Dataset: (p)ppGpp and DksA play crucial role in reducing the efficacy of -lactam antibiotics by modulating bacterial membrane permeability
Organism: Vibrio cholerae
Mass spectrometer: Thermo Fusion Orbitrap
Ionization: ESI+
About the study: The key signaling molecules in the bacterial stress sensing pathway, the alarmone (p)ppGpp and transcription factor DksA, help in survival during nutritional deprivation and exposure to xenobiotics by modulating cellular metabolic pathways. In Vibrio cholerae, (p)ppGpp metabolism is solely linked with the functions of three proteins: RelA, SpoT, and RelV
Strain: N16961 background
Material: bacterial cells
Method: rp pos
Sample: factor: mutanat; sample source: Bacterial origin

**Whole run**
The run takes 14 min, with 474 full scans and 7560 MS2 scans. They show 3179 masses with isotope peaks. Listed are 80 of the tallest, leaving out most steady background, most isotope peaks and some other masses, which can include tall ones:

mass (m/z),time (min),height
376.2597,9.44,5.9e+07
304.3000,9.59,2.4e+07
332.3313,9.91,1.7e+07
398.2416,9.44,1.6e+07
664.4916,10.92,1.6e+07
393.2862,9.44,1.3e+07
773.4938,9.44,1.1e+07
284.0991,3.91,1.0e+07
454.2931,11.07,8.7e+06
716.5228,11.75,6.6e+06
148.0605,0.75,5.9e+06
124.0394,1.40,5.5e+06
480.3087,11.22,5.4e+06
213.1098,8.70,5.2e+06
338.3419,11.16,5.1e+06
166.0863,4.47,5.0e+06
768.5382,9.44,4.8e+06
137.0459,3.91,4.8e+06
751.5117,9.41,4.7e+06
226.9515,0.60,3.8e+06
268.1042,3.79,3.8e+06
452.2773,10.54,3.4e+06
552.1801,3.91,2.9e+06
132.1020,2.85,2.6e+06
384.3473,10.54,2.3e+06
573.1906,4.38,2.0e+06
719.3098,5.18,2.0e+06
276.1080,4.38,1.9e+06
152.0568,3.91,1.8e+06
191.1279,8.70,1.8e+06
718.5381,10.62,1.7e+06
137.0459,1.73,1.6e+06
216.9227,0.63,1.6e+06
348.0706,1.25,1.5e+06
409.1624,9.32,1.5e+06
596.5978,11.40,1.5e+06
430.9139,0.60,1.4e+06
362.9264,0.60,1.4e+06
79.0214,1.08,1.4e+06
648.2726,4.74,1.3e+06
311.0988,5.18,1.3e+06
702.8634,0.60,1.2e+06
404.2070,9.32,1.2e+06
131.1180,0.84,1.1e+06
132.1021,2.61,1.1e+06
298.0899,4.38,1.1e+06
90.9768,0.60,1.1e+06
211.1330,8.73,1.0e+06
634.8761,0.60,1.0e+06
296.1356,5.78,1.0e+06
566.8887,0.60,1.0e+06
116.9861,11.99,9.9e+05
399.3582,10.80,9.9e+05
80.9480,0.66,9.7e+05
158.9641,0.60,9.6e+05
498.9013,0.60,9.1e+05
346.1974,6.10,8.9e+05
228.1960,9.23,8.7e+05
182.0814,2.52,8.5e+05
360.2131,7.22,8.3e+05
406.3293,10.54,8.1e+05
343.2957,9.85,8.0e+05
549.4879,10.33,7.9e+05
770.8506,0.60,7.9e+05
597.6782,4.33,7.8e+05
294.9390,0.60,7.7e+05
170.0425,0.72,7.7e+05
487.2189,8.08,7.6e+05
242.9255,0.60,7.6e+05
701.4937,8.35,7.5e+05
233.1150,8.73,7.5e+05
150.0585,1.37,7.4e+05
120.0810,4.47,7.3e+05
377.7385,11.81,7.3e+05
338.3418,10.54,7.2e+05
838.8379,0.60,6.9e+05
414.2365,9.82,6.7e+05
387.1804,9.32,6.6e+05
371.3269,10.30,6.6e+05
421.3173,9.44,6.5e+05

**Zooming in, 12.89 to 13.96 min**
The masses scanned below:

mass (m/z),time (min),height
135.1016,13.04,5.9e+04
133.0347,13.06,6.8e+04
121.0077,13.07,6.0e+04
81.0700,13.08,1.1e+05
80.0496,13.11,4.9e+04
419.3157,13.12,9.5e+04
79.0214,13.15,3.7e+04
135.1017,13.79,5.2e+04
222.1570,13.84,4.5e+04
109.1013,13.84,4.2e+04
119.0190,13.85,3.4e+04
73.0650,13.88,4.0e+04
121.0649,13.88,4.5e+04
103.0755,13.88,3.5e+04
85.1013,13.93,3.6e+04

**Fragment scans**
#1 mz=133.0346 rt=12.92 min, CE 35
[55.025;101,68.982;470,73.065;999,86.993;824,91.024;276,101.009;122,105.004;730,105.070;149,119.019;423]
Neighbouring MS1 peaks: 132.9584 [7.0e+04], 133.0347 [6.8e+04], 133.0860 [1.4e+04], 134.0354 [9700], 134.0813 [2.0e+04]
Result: Probably not a sample metabolite as such: magnesium adduct ion, MgC3H9O4+. Confidence 0.97. The spectrum may be mixed.

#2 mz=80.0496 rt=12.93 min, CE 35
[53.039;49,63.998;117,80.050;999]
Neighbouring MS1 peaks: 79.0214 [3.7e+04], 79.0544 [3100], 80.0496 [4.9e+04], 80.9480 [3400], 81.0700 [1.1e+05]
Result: Ion formula probably C5H6N+.

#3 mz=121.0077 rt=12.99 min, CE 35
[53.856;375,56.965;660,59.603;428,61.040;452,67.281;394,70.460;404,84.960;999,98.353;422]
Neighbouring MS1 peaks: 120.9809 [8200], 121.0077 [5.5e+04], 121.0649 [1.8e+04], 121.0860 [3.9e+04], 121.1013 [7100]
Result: Probably not a sample metabolite as such: calcium adduct ion, CaC4H5N2+. A better scan would help confirm this. Confidence 0.90. The spectrum may be mixed.

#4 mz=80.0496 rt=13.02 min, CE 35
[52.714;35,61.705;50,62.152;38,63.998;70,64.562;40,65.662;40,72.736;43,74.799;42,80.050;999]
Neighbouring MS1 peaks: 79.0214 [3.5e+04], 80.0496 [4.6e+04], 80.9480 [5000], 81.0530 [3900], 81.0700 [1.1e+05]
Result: Ion formula C5H6N+; adduct and structure open. A better scan would help confirm this.

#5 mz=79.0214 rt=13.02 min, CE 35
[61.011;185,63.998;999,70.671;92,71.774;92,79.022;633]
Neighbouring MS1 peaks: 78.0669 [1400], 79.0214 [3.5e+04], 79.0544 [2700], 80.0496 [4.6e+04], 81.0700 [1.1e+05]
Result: C2H6OS, seen as [M+H]+; assigned to Dimethyl sulfoxide, C[S+](C)[O-]. Confidence 0.90.
Candidates for C2H6OS [M+H]+, with the chance of each: Dimethyl sulfoxide, C[S+](C)[O-] 90%; other 10%
Peaks: m/z 61.011 C2H5S+ (H2O lost); m/z 79.022 C2H7OS+ (precursor)

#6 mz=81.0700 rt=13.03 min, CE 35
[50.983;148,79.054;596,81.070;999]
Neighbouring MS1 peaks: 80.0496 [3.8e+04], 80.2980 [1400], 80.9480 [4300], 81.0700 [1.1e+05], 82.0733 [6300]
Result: Ion formula C6H9+; adduct and structure open. A better scan would help confirm this.

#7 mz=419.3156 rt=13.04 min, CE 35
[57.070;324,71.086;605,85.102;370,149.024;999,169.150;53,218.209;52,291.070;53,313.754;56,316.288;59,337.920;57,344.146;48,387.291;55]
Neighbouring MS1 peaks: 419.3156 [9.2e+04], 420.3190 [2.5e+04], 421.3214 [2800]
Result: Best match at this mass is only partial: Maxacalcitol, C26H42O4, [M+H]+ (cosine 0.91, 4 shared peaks). Ranked ion formulas (unconfirmed): C26H43O4+ 0.88. The first would be C26H42O4 as [M+H]+. Under C26H43O4+: assigned ions: 387.291 C25H39O3+, 149.024 C8H5O3+, 85.102 C6H13+, 71.086 C5H11+, 57.070 C4H9+.

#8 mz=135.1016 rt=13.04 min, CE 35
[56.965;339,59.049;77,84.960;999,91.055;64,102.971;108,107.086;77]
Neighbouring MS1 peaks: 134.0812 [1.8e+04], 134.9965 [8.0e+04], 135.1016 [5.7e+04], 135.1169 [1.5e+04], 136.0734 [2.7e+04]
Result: Ion formula probably C6H15O3+. Much of the strong signal is not assigned to this ion. The spectrum may be mixed.

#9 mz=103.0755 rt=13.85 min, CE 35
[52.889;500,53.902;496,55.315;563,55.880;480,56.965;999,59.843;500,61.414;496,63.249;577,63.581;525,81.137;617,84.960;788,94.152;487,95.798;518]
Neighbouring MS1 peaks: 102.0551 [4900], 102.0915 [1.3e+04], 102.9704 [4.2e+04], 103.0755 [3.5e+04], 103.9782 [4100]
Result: Ion C5H11O2+, likely [M+H]+ of C5H10O2; structure open. Much of the strong signal is not assigned to this ion. The spectrum may be mixed.

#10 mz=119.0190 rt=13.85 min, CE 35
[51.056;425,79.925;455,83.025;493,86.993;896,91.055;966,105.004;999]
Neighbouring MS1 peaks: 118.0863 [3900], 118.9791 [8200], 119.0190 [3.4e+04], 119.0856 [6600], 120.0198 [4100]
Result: Probably not a sample metabolite as such: magnesium adduct ion, MgC2H7O4+. A better scan would help confirm this. Confidence 0.73.

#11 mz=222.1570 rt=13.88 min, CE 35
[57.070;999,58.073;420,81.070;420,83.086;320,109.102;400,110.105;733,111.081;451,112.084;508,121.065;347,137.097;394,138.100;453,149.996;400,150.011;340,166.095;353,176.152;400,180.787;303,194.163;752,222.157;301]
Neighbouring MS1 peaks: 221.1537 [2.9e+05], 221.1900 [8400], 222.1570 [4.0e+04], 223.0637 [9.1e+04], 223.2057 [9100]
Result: Ion formula C14H21O2+; adduct and structure open. The selected precursor is its M+1 isotope peak.

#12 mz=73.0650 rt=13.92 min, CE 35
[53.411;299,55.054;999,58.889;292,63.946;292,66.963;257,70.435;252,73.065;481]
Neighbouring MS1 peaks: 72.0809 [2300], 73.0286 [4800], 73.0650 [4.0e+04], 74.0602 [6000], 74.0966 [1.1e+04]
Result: Ion formula C4H9O+; adduct and structure open.

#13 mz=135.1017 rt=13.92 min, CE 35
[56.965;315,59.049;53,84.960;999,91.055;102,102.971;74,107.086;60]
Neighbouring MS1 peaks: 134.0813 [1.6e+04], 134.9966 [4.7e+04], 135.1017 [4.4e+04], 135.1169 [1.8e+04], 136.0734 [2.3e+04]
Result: Ion formula probably C6H15O3+. Much of the strong signal is not assigned to this ion. The spectrum may be mixed.

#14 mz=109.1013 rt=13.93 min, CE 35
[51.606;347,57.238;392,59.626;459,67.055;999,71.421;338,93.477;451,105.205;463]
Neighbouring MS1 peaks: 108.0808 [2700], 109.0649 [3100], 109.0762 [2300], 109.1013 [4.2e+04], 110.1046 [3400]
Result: Ion formula C8H13+; adduct and structure open. A better scan would help confirm this. Much of the strong signal is not assigned to this ion.

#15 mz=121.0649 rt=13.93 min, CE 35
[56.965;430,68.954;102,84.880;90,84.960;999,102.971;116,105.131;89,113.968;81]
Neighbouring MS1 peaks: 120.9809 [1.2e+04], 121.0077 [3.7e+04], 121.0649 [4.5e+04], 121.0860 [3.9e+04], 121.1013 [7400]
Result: Ion formula probably C8H9O+. May be an in-source fragment. Much of the strong signal is not assigned to this ion. The spectrum may be mixed.

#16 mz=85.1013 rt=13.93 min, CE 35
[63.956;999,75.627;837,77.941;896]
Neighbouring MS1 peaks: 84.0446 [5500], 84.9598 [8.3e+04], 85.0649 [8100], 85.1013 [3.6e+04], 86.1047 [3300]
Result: Ion formula C6H13+; adduct and structure open. A better scan would help confirm this. Much of the strong signal is not assigned to this ion. The spectrum may be mixed.

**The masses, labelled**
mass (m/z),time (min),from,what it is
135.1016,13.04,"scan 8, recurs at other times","tentatively C6H15O3+ (the spectrum may be mixed) (perhaps background, or a peak's tail)"
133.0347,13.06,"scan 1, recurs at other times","probably a magnesium adduct ion (perhaps background, or a peak's tail)"
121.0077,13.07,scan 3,probably a calcium adduct ion
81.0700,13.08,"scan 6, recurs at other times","probably C6H9+ (perhaps background, or a peak's tail)"
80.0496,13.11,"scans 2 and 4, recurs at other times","tentatively C5H6N+ (perhaps background, or a peak's tail)"
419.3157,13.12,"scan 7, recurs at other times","not assigned (perhaps background, or a peak's tail)"
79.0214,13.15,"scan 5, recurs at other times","Dimethyl sulfoxide, C2H6OS [M+H]+, usually a lab contaminant (perhaps background, or a peak's tail)"
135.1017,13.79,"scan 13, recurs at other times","tentatively C6H15O3+ (the spectrum may be mixed) (perhaps background, or a peak's tail)"
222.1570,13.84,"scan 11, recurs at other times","perhaps an isotope peak of C14H21O2+ (perhaps background, or a peak's tail)"
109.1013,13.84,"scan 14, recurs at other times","probably C8H13+ (the spectrum may be mixed) (perhaps background, or a peak's tail)"
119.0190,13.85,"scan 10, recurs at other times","probably a magnesium adduct ion (perhaps background, or a peak's tail)"
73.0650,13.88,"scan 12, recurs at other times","probably C4H9O+ (perhaps background, or a peak's tail)"
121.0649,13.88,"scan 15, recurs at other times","tentatively C8H9O+ (the spectrum may be mixed) (perhaps background, or a peak's tail)"
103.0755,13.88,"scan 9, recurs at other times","probably C5H10O2 [M+H]+ (the spectrum may be mixed) (perhaps background, or a peak's tail)"
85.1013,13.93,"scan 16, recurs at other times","probably C6H13+ (the spectrum may be mixed) (perhaps background, or a peak's tail)"